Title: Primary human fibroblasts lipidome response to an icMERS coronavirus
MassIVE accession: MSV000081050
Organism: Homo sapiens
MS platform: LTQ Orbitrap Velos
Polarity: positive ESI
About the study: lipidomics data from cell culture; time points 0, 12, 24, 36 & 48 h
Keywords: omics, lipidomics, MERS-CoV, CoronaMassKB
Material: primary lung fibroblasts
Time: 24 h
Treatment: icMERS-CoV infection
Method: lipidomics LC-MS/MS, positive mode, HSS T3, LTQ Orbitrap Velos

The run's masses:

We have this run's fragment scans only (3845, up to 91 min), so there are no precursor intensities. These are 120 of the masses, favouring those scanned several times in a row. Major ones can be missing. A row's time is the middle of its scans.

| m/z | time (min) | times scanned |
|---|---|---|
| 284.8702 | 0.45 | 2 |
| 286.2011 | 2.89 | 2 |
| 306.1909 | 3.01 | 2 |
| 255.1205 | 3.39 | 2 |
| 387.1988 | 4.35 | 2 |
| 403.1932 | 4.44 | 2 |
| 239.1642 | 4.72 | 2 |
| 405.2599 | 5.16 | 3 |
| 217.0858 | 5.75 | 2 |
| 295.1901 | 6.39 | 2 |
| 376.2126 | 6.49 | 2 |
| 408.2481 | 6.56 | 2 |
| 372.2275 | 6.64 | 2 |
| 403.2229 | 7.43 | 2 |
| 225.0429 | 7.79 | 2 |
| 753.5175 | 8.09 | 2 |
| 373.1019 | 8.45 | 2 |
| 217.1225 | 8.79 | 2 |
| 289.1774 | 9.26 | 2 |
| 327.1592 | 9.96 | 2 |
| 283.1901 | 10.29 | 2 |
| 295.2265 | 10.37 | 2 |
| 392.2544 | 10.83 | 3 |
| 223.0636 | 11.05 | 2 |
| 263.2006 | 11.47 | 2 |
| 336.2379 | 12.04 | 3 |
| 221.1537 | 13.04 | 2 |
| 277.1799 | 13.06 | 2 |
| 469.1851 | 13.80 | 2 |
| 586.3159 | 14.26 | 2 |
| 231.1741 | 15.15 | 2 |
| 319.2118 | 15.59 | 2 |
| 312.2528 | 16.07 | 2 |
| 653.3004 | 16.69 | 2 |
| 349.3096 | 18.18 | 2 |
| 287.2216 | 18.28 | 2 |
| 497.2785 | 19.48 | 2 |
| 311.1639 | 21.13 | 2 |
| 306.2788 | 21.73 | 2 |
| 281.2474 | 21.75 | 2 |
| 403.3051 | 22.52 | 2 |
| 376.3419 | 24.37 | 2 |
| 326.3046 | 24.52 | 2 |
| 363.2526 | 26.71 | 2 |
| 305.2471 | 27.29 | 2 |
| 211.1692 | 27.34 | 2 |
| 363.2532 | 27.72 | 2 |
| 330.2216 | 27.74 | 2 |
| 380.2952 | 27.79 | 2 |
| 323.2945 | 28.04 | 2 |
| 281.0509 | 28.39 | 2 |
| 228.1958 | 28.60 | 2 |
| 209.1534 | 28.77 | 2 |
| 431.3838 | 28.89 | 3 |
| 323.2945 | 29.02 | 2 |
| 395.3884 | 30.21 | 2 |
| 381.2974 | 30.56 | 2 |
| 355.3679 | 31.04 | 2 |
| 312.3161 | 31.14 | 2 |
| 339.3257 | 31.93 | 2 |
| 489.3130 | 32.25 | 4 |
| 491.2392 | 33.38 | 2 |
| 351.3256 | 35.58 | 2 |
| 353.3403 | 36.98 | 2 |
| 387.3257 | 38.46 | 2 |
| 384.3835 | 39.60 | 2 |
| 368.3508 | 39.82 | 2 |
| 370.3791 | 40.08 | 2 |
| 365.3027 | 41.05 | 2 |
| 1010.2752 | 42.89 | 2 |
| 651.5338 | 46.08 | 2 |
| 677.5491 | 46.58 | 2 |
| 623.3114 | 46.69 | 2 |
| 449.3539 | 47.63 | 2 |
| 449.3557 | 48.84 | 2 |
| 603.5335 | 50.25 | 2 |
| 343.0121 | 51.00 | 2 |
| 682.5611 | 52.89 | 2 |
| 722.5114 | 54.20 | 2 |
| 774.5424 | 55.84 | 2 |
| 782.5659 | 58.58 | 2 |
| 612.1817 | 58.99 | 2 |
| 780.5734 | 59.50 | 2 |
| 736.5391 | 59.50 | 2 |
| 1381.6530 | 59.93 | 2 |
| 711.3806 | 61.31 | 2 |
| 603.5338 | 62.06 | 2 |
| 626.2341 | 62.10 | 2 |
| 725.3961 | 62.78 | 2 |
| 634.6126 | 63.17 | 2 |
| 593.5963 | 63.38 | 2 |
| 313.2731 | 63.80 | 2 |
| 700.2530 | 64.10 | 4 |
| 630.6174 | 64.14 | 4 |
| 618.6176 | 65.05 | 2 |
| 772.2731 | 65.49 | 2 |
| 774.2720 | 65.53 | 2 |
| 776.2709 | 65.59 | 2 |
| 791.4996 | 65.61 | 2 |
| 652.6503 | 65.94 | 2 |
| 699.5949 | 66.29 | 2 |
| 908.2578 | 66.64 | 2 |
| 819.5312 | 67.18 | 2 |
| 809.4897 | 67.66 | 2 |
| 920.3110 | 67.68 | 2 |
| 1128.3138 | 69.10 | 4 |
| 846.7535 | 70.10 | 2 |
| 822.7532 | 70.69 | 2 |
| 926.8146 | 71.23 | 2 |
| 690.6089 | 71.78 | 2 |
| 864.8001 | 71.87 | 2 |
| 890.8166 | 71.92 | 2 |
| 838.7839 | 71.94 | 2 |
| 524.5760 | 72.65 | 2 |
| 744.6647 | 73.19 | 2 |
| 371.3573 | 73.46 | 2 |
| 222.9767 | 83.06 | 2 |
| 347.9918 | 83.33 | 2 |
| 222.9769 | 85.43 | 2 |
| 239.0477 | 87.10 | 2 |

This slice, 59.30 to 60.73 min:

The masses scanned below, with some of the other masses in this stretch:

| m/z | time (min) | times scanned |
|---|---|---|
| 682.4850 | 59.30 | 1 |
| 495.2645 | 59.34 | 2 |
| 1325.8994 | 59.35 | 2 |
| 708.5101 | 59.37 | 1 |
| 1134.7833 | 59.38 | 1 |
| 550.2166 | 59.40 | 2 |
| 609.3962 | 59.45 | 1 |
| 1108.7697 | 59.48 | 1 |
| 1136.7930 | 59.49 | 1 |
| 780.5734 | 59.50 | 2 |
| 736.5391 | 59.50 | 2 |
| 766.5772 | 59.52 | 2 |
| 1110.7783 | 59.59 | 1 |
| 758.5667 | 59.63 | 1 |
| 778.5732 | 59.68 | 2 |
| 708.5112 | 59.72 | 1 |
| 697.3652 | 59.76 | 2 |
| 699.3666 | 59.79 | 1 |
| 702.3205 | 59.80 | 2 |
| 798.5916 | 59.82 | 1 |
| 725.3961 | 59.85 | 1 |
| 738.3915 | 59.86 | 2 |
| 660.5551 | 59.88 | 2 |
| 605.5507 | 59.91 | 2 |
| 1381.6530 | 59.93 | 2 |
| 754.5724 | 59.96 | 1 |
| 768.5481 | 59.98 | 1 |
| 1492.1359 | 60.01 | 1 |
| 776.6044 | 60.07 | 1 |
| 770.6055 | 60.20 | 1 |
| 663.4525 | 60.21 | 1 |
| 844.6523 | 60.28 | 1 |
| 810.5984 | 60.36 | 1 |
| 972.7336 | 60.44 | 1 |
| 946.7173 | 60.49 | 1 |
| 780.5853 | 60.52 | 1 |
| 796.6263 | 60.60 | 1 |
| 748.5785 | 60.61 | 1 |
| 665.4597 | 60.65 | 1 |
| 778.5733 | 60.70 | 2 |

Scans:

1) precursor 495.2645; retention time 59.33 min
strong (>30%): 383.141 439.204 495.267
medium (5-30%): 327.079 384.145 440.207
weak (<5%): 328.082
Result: Composition C30H40O4P+; not identified further. Confidence 1.00.
Peaks:
- m/z 495.267 precursor
- m/z 439.204 C26H32O4P+ (C4H8 lost)
- m/z 383.141 C22H24O4P+
- m/z 327.079 C18H16O4P+

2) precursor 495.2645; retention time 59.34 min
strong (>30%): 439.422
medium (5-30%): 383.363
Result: Composition C30H40O4P+; not identified further. A better scan would help confirm this. Some main peaks are unassigned, so the spectrum may be mixed.

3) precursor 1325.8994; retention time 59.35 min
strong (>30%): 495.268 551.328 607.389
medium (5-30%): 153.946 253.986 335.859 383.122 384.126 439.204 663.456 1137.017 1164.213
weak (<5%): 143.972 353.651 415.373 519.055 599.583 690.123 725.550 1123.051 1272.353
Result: Composition C84H127O8P2+; not identified further. This ion alone may not settle the call. Some main peaks are unassigned, so the spectrum may be mixed.

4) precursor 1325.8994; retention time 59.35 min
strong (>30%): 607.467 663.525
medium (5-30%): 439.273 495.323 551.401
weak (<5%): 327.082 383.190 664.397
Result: Composition C84H127O8P2+; not identified further. This ion alone may not settle the call. Some main peaks are unassigned, so the spectrum may be mixed.

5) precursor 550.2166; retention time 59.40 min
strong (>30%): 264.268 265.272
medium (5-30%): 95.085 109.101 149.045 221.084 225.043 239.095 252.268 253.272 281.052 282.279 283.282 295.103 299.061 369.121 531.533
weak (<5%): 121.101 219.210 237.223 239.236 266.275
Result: Small ions: 109.101 C8H13+, 95.085 C7H11+.

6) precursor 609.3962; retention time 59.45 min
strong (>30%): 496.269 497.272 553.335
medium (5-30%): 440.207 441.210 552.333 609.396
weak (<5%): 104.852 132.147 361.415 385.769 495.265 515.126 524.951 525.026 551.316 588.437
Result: Ion formula probably C38H56O4P+. The selected precursor is its M+2 isotope peak.

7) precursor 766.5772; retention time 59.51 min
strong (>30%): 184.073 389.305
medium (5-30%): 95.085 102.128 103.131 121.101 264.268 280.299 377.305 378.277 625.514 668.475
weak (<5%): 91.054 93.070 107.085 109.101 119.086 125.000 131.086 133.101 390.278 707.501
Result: Small ions: 121.101 C9H13+, 102.128 C6H16N+, 95.085 C7H11+.

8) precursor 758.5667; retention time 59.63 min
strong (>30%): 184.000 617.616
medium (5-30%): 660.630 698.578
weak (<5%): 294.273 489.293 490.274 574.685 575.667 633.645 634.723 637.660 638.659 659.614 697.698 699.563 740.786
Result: Ion formula probably C42H81NO8P+. A better scan would help confirm this. Confidence 0.64.
Peaks:
- m/z 184.000 C3H7NO6P+

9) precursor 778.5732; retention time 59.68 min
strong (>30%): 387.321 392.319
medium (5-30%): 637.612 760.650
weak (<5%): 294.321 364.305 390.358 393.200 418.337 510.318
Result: A weak lead: PE 40:4, C45H82NO8P, [M+H-H2O]+. A better scan would help confirm this. Confidence 0.65.

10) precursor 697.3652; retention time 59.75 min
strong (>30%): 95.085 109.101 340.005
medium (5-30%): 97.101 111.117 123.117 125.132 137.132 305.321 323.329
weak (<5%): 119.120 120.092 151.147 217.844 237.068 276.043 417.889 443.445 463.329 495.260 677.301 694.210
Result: Small ions: 137.132 C10H17+, 125.132 C9H17+, 123.117 C9H15+, 111.117 C8H15+, 109.101 C8H13+, 97.101 C7H13+, 95.085 C7H11+.

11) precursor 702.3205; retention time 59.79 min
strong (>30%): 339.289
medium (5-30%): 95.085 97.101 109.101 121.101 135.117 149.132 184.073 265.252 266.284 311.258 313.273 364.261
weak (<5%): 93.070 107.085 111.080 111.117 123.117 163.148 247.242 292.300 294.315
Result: Ranked ion formulas (unconfirmed): C47H44NO5+, score 0.08. Small ions: 149.132 C11H17+, 135.117 C10H15+, 121.101 C9H13+, 109.101 C8H13+, 97.101 C7H13+, 95.085 C7H11+.

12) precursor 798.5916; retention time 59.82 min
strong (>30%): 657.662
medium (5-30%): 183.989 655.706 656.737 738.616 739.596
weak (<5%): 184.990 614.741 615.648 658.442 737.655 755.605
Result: Ion formula probably C45H83NO8P+. The selected precursor is its M+2 isotope peak.

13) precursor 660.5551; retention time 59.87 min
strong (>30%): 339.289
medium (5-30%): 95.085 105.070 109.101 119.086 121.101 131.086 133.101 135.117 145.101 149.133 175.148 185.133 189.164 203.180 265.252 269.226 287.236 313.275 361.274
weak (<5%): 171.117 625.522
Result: Lipid: DG 18:1_20:4 (C41H70O5, [M+NH4]+).
Peaks:
- m/z 361.274 C23H37O3+
- m/z 339.289 C21H39O3+
- m/z 313.275 C19H37O3+
- m/z 287.236 C20H31O+
- m/z 269.226 C20H29+
- m/z 265.252 C18H33O+
- m/z 203.180 C15H23+
- m/z 189.164 C14H21+
- m/z 185.133 C14H17+
- m/z 175.148 C13H19+
- m/z 171.117 C13H15+
- m/z 149.133 C11H17+
- m/z 145.101 C11H13+
- m/z 135.117 C10H15+
- m/z 133.101 C10H13+
- m/z 131.086 C10H11+
- m/z 121.101 C9H13+
- m/z 119.086 C9H11+
- m/z 109.101 C8H13+
- m/z 105.070 C8H9+
- m/z 95.085 C7H11+

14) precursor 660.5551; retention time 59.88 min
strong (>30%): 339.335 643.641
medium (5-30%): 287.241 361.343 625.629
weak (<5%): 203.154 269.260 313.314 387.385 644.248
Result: Composition C41H74NO5+; not identified further. A better scan would help confirm this. Some main peaks are unassigned, so the spectrum may be mixed.

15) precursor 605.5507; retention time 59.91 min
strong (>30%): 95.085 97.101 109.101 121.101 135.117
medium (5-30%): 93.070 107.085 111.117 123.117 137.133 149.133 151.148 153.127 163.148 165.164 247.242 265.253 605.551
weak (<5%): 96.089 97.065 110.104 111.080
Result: Composition C39H73O4+; not identified further. Confidence 1.00.
Peaks:
- m/z 605.551 precursor
- m/z 265.253 C18H33O+
- m/z 247.242 C18H31+
- m/z 165.164 C12H21+
- m/z 163.148 C12H19+
- m/z 153.127 C10H17O+
- m/z 151.148 C11H19+
- m/z 149.133 C11H17+
- m/z 137.133 C10H17+
- m/z 135.117 C10H15+
- m/z 123.117 C9H15+
- m/z 121.101 C9H13+
- m/z 111.117 C8H15+
- m/z 109.101 C8H13+
- m/z 107.085 C8H11+
- m/z 97.101 C7H13+
- m/z 95.085 C7H11+
- m/z 93.070 C7H9+

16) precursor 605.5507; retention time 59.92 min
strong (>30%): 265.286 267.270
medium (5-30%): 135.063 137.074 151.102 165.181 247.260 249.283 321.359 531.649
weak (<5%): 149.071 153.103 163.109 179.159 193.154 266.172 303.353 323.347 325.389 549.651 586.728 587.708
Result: Composition C39H73O4+; not identified further. A better scan would help confirm this.

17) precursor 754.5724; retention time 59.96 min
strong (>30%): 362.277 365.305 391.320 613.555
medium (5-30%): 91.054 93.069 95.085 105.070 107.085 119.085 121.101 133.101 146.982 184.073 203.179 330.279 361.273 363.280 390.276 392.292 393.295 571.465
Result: Composition C43H81NO7P+; not identified further. Confidence 1.00.
Peaks:
- m/z 613.555 C41H73O3+
- m/z 392.292 C20H43NO4P+
- m/z 391.320 C25H43O3+
- m/z 390.276 C20H41NO4P+
- m/z 365.305 C23H41O3+
- m/z 361.273 C23H37O3+
- m/z 330.279 C22H36NO+
- m/z 203.179 C15H23+
- m/z 184.073 C5H15NO4P+
- m/z 133.101 C10H13+
- m/z 121.101 C9H13+
- m/z 119.085 C9H11+
- m/z 107.085 C8H11+
- m/z 105.070 C8H9+
- m/z 95.085 C7H11+
- m/z 93.069 C7H9+
- m/z 91.054 C7H7+

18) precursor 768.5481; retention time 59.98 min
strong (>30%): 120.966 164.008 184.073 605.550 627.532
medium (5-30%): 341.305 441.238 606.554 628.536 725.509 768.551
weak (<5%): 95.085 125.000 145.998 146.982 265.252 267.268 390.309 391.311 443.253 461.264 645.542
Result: Composition C41H80NNaO8P+; not identified further. Confidence 0.97.
Peaks:
- m/z 768.551 precursor
- m/z 725.509 C39H75NaO8P+ (C2H5N lost)
- m/z 627.532 C39H72NaO4+
- m/z 605.550 C39H73O4+
- m/z 441.238 C21H39NaO6P+
- m/z 341.305 C21H41O3+
- m/z 164.008 C2H8NNaO4P+

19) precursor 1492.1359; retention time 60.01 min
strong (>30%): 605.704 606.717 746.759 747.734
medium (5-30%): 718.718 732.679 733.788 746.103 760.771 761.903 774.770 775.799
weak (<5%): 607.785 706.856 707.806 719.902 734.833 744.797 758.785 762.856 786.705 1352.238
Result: Ion formula probably C82H161N2O16P2+. This ion alone may not settle the call. Some main peaks are unassigned, so the spectrum may be mixed.

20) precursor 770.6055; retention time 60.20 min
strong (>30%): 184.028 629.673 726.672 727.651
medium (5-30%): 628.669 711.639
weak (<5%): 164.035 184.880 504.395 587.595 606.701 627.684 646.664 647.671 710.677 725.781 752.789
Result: Ion formula probably C44H85NO7P+. Some main peaks are unassigned, so the spectrum may be mixed.

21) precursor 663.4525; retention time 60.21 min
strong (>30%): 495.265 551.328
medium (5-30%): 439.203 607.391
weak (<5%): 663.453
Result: Likely Tris(2,4-di-tert-butylphenyl)phosphate, CC(C)(C)c1ccc(OP(=O)(Oc2ccc(C(C)(C)C)cc2C(C)(C)C)Oc2ccc(C(C)(C)C)cc2C(C)(C)C)c(C(C)(C)C)c1 (C42H63O4P, [M+H]+). Confidence 0.80. Class: Organic phosphoric acids and derivatives.
Peaks:
- m/z 663.453 precursor
- m/z 607.391 C38H56O4P+ (C4H8 lost)
- m/z 551.328 C34H48O4P+
- m/z 495.265 C30H40O4P+
- m/z 439.203 C26H32O4P+
Chance of each structure for C42H63O4P [M+H]+:
- Tris(2,4-di-tert-butylphenyl)phosphate, CC(C)(C)c1ccc(OP(=O)(Oc2ccc(C(C)(C)C)cc2C(C)(C)C)Oc2ccc(C(C)(C)C)cc2C(C)(C)C)c(C(C)(C)C)c1 (0.80)
- tris(3,5-ditert-butylphenyl) phosphate, CC(C)(C)c1cc(OP(=O)(Oc2cc(C(C)(C)C)cc(C(C)(C)C)c2)Oc2cc(C(C)(C)C)cc(C(C)(C)C)c2)cc(C(C)(C)C)c1 (0.04)
- other (0.16)

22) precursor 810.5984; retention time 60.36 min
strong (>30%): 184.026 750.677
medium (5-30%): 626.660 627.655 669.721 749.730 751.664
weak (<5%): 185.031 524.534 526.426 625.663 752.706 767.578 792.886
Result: Ion formula probably C46H85NO8P+. Some main peaks are unassigned, so the spectrum may be mixed.

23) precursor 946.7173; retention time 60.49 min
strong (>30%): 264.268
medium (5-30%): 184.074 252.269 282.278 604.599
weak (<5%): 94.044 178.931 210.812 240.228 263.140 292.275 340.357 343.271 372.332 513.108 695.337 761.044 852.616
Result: C52H100NO13+; most likely C52H99NO13 as [M+H]+. No structure assigned. Confidence 0.96.
Peaks:
- m/z 282.278 C18H36NO+
- m/z 264.268 C18H34N+
- m/z 252.269 C17H34N+

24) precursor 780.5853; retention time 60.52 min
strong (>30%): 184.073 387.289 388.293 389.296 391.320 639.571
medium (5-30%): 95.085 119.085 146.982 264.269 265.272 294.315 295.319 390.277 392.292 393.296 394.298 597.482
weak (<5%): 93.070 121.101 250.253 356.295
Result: Small ions: 119.085 C9H11+, 95.085 C7H11+.

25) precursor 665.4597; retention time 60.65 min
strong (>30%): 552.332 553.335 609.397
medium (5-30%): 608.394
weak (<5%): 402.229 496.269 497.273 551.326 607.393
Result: Ion formula probably C42H64O4P+. The selected precursor is its M+2 isotope peak.

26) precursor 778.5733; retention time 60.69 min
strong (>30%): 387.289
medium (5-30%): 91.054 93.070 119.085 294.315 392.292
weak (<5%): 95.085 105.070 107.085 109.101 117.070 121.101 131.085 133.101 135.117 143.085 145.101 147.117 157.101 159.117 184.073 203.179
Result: Composition C45H81NO7P+; not identified further. Confidence 1.00. Class: Glycerophospholipids.
Peaks:
- m/z 392.292 C20H43NO4P+
- m/z 387.289 C25H39O3+
- m/z 294.315 C20H40N+
- m/z 133.101 C10H13+
- m/z 131.085 C10H11+
- m/z 121.101 C9H13+
- m/z 119.085 C9H11+
- m/z 107.085 C8H11+
- m/z 105.070 C8H9+
- m/z 95.085 C7H11+
- m/z 93.070 C7H9+
- m/z 91.054 C7H7+

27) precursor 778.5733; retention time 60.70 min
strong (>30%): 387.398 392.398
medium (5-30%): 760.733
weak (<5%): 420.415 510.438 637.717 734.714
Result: Ion formula probably C45H81NO7P+.

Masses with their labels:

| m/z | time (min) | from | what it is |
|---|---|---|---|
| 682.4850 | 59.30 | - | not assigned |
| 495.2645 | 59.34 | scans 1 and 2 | C30H40O4P+ |
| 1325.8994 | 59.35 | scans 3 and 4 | probably C84H127O8P2+ (the spectrum may be mixed) |
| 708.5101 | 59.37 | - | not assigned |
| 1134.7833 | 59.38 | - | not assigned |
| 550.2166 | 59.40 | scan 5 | not assigned |
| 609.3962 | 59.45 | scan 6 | perhaps an isotope peak of C38H56O4P+ |
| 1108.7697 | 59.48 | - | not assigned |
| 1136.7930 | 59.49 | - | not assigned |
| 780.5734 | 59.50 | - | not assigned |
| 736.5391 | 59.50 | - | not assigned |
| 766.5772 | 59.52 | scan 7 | not assigned |
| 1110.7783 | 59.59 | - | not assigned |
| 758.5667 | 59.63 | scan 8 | tentatively C42H81NO8P+ |
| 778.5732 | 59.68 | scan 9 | tentatively PE 40:4, C45H82NO8P [M+H-H2O]+ |
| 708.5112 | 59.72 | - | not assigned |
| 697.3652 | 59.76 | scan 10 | not assigned |
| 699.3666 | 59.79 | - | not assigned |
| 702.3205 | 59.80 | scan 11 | not assigned |
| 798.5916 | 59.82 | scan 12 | perhaps an isotope peak of C45H83NO8P+ |
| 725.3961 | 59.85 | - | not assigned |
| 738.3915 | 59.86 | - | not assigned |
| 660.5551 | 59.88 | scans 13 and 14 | DG 18:1_20:4, C41H70O5 [M+NH4]+ |
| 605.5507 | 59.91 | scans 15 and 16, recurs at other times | C39H73O4+ (perhaps background, or a peak's tail) |
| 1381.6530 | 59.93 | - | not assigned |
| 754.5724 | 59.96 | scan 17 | C43H81NO7P+ |
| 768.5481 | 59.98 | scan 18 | C41H80NNaO8P+ |
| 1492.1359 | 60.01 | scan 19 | tentatively C82H161N2O16P2+ (the spectrum may be mixed) |
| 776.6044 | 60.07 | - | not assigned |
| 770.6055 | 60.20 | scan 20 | tentatively C44H85NO7P+ (the spectrum may be mixed) |
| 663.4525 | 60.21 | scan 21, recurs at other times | likely Tris(2,4-di-tert-butylphenyl)phosphate, C42H63O4P [M+H]+, usually a lab contaminant (perhaps background, or a peak's tail) |
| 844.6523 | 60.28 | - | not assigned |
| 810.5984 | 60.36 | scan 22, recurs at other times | tentatively C46H85NO8P+ (the spectrum may be mixed) (perhaps background, or a peak's tail) |
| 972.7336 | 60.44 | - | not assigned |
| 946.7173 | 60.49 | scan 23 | probably C52H99NO13 [M+H]+ |
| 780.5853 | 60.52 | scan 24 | not assigned |
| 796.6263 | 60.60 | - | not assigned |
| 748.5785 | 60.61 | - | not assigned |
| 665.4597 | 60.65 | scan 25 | perhaps an isotope peak of C42H64O4P+ |
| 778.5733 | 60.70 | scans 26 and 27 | C45H81NO7P+ |